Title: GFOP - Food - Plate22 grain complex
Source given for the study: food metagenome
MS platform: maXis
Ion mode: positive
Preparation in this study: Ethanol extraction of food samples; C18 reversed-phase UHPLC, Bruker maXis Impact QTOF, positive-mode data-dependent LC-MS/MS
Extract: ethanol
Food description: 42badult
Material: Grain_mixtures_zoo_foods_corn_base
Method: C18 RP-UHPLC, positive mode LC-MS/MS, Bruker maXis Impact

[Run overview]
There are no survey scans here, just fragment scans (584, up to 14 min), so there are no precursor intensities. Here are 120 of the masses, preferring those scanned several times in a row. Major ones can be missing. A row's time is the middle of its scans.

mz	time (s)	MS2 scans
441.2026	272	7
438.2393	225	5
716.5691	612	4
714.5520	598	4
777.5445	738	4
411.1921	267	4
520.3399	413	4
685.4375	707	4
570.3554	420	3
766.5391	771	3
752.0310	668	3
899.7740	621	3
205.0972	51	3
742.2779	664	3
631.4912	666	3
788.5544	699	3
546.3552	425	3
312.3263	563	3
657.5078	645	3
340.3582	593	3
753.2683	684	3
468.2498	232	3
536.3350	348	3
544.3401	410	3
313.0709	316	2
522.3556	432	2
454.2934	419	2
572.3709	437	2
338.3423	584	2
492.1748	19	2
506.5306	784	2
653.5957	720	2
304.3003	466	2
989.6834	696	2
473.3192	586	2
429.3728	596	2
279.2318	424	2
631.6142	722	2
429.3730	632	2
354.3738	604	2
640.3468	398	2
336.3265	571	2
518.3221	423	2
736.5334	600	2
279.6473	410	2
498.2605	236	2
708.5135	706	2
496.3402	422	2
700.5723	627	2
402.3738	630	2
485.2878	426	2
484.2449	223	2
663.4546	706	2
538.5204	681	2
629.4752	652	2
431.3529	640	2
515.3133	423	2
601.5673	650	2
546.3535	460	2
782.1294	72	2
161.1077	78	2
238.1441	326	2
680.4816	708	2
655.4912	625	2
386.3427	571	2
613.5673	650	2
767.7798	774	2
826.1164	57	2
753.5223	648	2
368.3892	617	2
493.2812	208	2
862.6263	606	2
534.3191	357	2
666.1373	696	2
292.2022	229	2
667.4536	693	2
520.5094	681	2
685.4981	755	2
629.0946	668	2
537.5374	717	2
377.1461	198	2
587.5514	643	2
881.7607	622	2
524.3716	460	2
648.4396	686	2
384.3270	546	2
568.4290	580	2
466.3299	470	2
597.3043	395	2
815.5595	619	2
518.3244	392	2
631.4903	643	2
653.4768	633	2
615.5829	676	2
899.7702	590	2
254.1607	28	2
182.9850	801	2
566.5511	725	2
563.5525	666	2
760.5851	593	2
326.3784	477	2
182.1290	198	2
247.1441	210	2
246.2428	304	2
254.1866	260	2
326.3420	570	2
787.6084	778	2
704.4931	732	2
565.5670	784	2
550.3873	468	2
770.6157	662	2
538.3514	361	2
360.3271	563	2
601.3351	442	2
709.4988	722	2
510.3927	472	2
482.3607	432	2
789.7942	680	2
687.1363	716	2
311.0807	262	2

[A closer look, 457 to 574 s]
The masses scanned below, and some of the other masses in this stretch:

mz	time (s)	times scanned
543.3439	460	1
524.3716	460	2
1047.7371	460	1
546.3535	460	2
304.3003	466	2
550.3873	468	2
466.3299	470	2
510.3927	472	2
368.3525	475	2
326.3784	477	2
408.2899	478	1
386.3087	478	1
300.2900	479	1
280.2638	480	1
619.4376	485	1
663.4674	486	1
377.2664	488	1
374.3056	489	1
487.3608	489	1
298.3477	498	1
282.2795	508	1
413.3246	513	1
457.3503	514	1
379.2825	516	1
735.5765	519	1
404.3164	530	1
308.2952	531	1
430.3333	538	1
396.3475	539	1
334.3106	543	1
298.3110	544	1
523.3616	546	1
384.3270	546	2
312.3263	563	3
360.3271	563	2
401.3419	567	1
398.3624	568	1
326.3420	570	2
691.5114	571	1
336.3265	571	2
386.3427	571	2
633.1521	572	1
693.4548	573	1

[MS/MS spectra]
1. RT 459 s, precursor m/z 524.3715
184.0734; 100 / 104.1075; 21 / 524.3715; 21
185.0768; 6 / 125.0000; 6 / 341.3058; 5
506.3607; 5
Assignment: [M+H]+ of LPC 18:0, C26H54NO7P (rule-based lipid annotation).
Peak assignments: m/z 104.1075 C5H14NO+; m/z 125.0000 C2H6O4P+; m/z 184.0734 C5H15NO4P+; m/z 341.3058 C21H41O3+; m/z 506.3607 C26H53NO6P+ loss of H2O; m/z 524.3715 precursor

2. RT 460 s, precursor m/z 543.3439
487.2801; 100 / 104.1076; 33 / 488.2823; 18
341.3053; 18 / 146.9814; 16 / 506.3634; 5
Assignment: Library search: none. Ranked ion formulas (unconfirmed): C31H47N2O6+ 0.16. Small ions: 104.1076 C5H14NO+.

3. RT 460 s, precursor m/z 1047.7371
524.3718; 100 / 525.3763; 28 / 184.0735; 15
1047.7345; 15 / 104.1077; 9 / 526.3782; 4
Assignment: Comes out with scan 1, and the two masses fit one molecule, C26H54NO7P, as [M+H]+ there and [2M+H]+ here. That would make the ion C52H109N2O14P2+.

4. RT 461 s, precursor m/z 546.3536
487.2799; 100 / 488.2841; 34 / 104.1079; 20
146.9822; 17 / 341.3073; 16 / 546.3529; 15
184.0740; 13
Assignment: Comes out with scan 1, and together they fit one molecule, C26H54NO7P, as [M+H]+ there and [M+Na]+ here. A weak lead: LPC 18:0, C26H54NO7P, [M+Na]+. (p = 0.54).
Peak assignments: m/z 104.1079 C5H14NO+; m/z 146.9822 C2H5NaO4P+; m/z 341.3073 C24H39N+•; m/z 487.2799 C23H45NaO7P+ loss of C3H9N; m/z 546.3529 precursor

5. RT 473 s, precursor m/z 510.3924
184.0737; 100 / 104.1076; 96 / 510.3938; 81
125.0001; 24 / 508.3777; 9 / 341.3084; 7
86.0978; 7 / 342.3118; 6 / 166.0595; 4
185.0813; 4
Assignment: Probably LPC O-18:0, C26H56NO6P, as [M+H]+. (p = 0.77).
Peak assignments: m/z 104.1076 C5H14NO+; m/z 125.0001 C2H6O4P+; m/z 184.0737 C5H15NO4P+; m/z 510.3938 precursor

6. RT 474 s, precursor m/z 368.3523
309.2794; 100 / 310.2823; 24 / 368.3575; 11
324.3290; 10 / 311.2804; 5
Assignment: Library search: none. Ranked ion formulas (unconfirmed): C23H46NO2+ 0.20. Neutral losses: C3H9N to 309.2794.

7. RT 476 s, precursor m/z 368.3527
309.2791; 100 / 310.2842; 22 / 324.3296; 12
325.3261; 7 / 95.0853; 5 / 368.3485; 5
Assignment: Likely formula C23H46NO2 ([M]+, ion C23H46NO2+). (p = 0.82).
Peak assignments: m/z 95.0853 C7H11+; m/z 309.2791 C20H37O2+ loss of C3H9N

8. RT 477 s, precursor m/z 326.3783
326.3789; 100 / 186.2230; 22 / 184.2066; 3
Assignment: [M]+ of C22H48N; probably Didecyl-dimethylammonium, CCCCCCCCCC[N+](C)(C)CCCCCCCCCC or a near isomer. (p = 0.90). Likely class: Organonitrogen compounds. A better scan would help confirm this.
Peak assignments: m/z 184.2066 C12H26N+; m/z 186.2230 C12H28N+; m/z 326.3789 precursor

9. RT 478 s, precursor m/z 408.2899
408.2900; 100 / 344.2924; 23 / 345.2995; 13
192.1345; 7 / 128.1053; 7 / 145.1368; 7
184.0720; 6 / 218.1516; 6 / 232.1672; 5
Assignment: Best ion formula, uncertain: C22H43NNaO2S+. This ion alone may not settle the call.

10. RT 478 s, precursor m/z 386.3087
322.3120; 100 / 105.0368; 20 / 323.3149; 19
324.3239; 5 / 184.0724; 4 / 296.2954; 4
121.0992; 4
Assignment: Likely formula C22H43NO2S ([M+H]+, ion C22H44NO2S+). (p = 0.80).
Possible structures for C22H43NO2S [M+H]+ (probability): CCCCCCCCC=CCCCCCCCC(=O)NCCCS(C)=O (in silico), p=19%; something else, p=81%
Peak assignments: m/z 105.0368 C4H9OS+; m/z 296.2954 C19H38NO+ loss of C3H6OS; m/z 322.3120 C21H40NO+ loss of CH4OS

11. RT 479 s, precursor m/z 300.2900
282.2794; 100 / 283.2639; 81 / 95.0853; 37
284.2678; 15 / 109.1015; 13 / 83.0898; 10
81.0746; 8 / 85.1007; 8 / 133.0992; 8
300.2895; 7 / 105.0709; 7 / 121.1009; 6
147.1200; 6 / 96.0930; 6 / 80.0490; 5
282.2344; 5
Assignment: [M+H]+ of C18H37NO2; probably Palmitoylethanolamide, CCCCCCCCCCCCCCCC(=O)NCCO or a near isomer. (p = 0.73). Likely class: Organonitrogen compounds.
Peak assignments: m/z 80.0490 C5H6N+; m/z 85.1007 C6H13+; m/z 95.0853 C7H11+; m/z 105.0709 C8H9+; m/z 109.1015 C8H13+; m/z 121.1009 C9H13+; m/z 282.2794 C18H36NO+ loss of H2O; m/z 283.2639 C18H35O2+ loss of NH3; m/z 300.2895 precursor

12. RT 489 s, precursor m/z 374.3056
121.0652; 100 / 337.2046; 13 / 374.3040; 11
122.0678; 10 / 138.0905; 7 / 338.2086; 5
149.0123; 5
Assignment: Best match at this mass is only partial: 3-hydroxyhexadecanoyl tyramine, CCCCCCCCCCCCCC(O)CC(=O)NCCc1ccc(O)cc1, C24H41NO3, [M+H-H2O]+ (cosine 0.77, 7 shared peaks). Ranked ion formulas (unconfirmed): C24H40NO2+ 0.62. Small ions: 121.0652 C8H9O+.

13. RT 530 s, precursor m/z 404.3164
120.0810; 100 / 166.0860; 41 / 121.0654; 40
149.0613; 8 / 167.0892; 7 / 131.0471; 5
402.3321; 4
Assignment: [M+H]+ of C25H41NO3; a weak lead is Phe-C16:0, CCCCCCCCCCCCCCCC(=O)NC(Cc1ccccc1)C(=O)O or something close to it. (p = 0.60). Likely class: Carboxylic acids and derivatives.
Peak assignments: m/z 120.0810 C8H10N+; m/z 121.0654 C8H9O+; m/z 166.0860 C9H12NO2+

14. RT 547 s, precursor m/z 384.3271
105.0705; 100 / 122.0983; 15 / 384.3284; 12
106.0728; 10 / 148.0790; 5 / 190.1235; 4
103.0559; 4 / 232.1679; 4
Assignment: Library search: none. Ranked ion formulas (unconfirmed): C26H42NO+ 0.74. The first would be C26H41NO as [M+H]+. Under C26H42NO+: assigned ions: 190.1235 C12H16NO+, 105.0705 C8H9+.

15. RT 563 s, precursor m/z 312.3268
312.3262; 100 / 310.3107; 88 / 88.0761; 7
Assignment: Ion formula C20H42NO+; adduct and structure open.

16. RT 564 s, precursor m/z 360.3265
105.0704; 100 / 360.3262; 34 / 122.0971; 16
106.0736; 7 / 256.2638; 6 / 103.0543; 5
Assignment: [M+H]+ of C24H41NO; probably C16 0 N-Acyl 2-phenylethylamine, CCCCCCCCCCCCCCCC(=O)NCCc1ccccc1 or a near isomer. (p = 0.80). Likely class: Fatty Acyls.
Peak assignments: m/z 103.0543 C8H7+; m/z 105.0704 C8H9+; m/z 122.0971 C8H12N+; m/z 256.2638 C16H34NO+; m/z 360.3262 precursor

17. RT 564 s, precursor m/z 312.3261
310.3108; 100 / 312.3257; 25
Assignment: Ion formula C20H42NO+; adduct and structure open.

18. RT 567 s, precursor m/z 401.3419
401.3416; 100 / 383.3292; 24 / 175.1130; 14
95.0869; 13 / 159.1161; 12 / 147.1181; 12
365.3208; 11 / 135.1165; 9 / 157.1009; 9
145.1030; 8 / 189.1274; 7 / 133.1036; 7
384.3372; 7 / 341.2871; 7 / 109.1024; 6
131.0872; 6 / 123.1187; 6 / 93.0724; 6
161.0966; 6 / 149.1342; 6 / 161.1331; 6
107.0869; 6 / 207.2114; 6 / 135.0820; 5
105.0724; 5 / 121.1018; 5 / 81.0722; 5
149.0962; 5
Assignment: Ion formula C27H45O2+; adduct and structure open. A better scan would help confirm this.

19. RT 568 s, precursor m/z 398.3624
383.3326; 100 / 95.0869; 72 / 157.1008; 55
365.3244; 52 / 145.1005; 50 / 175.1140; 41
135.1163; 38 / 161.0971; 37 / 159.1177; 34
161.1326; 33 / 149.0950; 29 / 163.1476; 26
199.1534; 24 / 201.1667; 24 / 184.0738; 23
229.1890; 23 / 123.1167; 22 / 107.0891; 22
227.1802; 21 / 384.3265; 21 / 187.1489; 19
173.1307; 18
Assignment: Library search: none. No formula scored well. Small ions: 161.1326 C12H17+, 159.1177 C12H15+, 123.1167 C9H15+.

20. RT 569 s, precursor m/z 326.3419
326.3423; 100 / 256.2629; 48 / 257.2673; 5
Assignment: Ion formula C21H44NO+; adduct and structure open.

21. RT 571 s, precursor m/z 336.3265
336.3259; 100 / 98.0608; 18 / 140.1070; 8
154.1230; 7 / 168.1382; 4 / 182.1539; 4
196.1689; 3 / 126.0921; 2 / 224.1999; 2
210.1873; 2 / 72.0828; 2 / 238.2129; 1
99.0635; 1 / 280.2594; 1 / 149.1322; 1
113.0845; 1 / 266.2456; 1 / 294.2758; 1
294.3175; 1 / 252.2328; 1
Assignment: A weak lead: FA 18:1 amide of pyrrolidine, C22H41NO, [M+H]+. (p = 0.55).
Peak assignments: m/z 98.0608 C5H8NO+; m/z 126.0921 C7H12NO+; m/z 140.1070 C8H14NO+; m/z 149.1322 C11H17+; m/z 154.1230 C9H16NO+; m/z 168.1382 C10H18NO+; m/z 182.1539 C11H20NO+; m/z 252.2328 C16H30NO+ loss of C6H12; m/z 336.3259 precursor

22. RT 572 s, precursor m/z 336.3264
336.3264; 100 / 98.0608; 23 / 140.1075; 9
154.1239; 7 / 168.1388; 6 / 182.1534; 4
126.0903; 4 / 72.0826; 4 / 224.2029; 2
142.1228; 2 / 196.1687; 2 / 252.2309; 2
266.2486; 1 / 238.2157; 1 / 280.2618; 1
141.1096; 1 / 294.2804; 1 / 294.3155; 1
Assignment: A weak lead: FA 18:1 amide of pyrrolidine, C22H41NO, [M+H]+. (p = 0.55).
Peak assignments: m/z 98.0608 C5H8NO+; m/z 140.1075 C8H14NO+; m/z 142.1228 C8H16NO+; m/z 154.1239 C9H16NO+; m/z 168.1388 C10H18NO+; m/z 182.1534 C11H20NO+; m/z 266.2486 C17H32NO+ loss of C5H10; m/z 294.2804 C19H36NO+ loss of C3H6; m/z 294.3155 C20H40N+ loss of C2H2O; m/z 336.3264 precursor

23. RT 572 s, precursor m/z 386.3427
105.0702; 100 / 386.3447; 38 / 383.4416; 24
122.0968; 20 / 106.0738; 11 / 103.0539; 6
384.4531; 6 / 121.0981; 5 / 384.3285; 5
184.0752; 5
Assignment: A weak lead: FA 18:1 amide of phenethylamine, C26H43NO, [M+H]+. (p = 0.64).
Peak assignments: m/z 103.0539 C8H7+; m/z 105.0702 C8H9+; m/z 122.0968 C8H12N+; m/z 386.3447 precursor

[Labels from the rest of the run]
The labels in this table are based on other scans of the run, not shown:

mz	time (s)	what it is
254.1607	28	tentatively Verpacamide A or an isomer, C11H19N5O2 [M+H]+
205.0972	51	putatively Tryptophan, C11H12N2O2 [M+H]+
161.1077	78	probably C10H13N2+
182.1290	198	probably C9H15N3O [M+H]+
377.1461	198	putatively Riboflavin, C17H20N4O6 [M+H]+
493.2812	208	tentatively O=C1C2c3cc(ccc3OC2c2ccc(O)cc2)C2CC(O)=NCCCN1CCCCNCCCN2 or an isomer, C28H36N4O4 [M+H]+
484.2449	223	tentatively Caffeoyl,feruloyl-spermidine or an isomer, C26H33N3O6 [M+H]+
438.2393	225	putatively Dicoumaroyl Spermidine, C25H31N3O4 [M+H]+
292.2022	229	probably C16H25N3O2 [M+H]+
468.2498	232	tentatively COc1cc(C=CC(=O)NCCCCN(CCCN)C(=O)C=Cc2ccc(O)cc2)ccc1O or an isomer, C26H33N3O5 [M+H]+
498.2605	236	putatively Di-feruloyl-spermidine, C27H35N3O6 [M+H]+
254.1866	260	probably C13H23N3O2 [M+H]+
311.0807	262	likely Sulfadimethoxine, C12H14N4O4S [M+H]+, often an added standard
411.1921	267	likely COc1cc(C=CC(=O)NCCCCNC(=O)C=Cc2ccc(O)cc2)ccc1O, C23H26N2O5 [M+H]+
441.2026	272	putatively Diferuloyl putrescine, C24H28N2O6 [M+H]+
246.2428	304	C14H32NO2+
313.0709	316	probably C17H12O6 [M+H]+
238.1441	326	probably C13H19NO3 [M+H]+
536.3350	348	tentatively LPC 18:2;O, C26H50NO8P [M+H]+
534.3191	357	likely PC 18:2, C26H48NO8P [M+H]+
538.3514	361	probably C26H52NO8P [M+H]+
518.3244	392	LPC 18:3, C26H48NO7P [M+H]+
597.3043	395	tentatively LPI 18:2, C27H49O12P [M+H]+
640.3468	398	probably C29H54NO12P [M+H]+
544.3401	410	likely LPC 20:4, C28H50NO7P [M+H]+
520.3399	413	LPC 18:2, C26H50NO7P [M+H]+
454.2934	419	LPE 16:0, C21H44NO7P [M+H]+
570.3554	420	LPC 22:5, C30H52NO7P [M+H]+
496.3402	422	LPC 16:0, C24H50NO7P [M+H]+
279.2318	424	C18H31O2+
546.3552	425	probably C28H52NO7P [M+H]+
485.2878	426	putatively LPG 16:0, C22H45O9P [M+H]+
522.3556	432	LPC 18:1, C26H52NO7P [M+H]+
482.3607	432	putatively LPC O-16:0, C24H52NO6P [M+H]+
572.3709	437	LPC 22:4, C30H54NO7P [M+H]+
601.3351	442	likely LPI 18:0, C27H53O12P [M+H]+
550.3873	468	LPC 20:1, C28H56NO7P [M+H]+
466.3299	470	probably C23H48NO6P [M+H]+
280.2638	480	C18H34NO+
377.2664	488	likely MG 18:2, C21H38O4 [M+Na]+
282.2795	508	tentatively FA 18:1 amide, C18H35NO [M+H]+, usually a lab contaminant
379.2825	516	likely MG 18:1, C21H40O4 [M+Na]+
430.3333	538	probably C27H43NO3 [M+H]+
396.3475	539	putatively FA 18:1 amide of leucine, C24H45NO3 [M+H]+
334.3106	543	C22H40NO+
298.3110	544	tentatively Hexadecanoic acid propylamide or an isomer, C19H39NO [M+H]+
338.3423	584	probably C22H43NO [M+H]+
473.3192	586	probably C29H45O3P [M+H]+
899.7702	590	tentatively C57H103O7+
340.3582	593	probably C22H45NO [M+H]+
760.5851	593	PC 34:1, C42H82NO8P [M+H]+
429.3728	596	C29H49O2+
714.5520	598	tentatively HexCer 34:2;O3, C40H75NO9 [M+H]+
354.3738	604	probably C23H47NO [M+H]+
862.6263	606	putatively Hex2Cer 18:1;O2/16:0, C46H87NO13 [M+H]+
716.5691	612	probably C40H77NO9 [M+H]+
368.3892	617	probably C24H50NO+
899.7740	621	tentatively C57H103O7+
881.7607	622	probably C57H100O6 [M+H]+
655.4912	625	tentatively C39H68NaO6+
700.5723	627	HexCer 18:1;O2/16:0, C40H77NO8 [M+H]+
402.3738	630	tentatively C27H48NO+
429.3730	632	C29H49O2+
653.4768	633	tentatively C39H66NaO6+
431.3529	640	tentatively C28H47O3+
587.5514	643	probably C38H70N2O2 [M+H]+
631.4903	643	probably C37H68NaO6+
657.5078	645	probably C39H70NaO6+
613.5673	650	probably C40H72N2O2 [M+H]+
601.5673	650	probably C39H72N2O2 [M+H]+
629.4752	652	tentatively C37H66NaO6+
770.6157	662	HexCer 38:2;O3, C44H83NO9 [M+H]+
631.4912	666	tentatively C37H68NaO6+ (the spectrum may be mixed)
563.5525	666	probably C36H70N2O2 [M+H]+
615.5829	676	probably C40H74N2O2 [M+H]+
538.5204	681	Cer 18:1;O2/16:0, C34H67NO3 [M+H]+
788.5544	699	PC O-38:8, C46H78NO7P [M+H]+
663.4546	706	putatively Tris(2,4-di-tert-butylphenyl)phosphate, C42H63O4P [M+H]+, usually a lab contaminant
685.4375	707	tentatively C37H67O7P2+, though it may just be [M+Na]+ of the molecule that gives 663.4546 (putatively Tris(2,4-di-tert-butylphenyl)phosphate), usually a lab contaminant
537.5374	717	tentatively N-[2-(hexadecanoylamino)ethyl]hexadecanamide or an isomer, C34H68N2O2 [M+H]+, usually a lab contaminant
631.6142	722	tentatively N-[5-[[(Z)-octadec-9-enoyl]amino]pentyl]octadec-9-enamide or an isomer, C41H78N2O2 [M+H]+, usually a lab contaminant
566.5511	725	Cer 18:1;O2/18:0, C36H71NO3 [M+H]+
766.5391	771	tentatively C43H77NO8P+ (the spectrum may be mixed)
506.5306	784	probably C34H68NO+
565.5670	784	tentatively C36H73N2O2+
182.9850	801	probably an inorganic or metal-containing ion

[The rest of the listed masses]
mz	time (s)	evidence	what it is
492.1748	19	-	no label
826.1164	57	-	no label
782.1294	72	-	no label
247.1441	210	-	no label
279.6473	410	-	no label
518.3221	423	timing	probably [M+Na]+ of the molecule that gives 496.3402 (LPC 16:0)
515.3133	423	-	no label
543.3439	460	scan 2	no label
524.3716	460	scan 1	LPC 18:0, C26H54NO7P [M+H]+
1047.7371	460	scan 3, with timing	probably [2M+H]+ of the molecule that gives 524.3716 (LPC 18:0)
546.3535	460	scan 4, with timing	probably [M+Na]+ of the molecule that gives 524.3716 (LPC 18:0)
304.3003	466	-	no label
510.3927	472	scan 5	likely LPC O-18:0, C26H56NO6P [M+H]+
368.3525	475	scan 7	probably C23H46NO2 [M]+
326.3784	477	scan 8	likely Didecyl-dimethylammonium or an isomer, C22H48N [M]+, usually a lab contaminant
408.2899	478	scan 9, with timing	probably [M+Na]+ of the molecule that gives 386.3087 (C22H43NO2S)
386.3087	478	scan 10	probably C22H43NO2S [M+H]+
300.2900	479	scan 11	likely Palmitoylethanolamide or an isomer, C18H37NO2 [M+H]+
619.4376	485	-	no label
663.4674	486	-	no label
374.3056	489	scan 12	no label
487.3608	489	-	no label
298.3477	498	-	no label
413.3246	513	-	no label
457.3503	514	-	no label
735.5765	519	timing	probably [2M+Na]+ of the molecule that gives 379.2825 (likely MG 18:1)
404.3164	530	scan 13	tentatively Phe-C16:0 or an isomer, C25H41NO3 [M+H]+
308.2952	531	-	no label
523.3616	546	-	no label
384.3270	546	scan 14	no label
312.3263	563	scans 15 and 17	probably C20H42NO+
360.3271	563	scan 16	likely C16 0 N-Acyl 2-phenylethylamine or an isomer, C24H41NO [M+H]+
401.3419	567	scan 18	probably C27H45O2+
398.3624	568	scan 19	no label
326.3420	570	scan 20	probably C21H44NO+
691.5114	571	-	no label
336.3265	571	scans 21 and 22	tentatively FA 18:1 amide of pyrrolidine, C22H41NO [M+H]+, usually a lab contaminant
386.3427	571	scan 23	tentatively FA 18:1 amide of phenethylamine, C26H43NO [M+H]+
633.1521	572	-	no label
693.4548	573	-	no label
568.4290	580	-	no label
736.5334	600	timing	probably [M+Na]+ of the molecule that gives 714.5520 (tentatively HexCer 34:2;O3)
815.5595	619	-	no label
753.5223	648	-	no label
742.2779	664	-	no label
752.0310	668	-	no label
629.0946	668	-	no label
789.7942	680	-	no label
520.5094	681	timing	probably [M+H-H2O]+ of the molecule that gives 538.5204 (Cer 18:1;O2/16:0)
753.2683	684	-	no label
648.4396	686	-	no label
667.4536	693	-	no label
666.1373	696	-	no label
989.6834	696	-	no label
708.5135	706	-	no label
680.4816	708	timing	probably [M+NH4]+ of the molecule that gives 663.4546 (putatively Tris(2,4-di-tert-butylphenyl)phosphate), usually a lab contaminant
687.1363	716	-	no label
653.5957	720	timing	probably [M+Na]+ of the molecule that gives 631.6142 (C41H78N2O2), usually a lab contaminant
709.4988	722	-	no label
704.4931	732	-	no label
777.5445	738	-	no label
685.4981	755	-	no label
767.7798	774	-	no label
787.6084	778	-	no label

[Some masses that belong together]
- At 422 s, 2 masses probably come from one molecule, LPC 16:0 (C24H50NO7P): 496.3402 [M+H]+ and 518.3221 [M+Na]+.
- At 460 s, 3 masses probably come from one molecule, LPC 18:0 (C26H54NO7P): 524.3716 [M+H]+, 546.3535 [M+Na]+ and 1047.7371 [2M+H]+.
- At 478 s, 2 masses probably come from one molecule, C22H43NO2S: 386.3087 [M+H]+ and 408.2899 [M+Na]+.
- At 516 s, 2 masses probably come from one molecule, likely MG 18:1 (C21H40O4): 379.2825 [M+Na]+ and 735.5765 [2M+Na]+.
- At 598 s, 2 masses probably come from one molecule, tentatively HexCer 34:2;O3 (C40H75NO9): 714.5520 [M+H]+ and 736.5334 [M+Na]+.
- At 681 s, 2 masses probably come from one molecule, Cer 18:1;O2/16:0 (C34H67NO3): 538.5204 [M+H]+ and 520.5094 [M+H-H2O]+.
- At 706 s, 2 masses probably come from one molecule, putatively Tris(2,4-di-tert-butylphenyl)phosphate (C42H63O4P), usually a lab contaminant: 663.4546 [M+H]+ and 680.4816 [M+NH4]+.
- At 722 s, 2 masses probably come from one molecule, tentatively N-[5-[[(Z)-octadec-9-enoyl]amino]pentyl]octadec-9-enamide or an isomer (C41H78N2O2), usually a lab contaminant: 631.6142 [M+H]+ and 653.5957 [M+Na]+.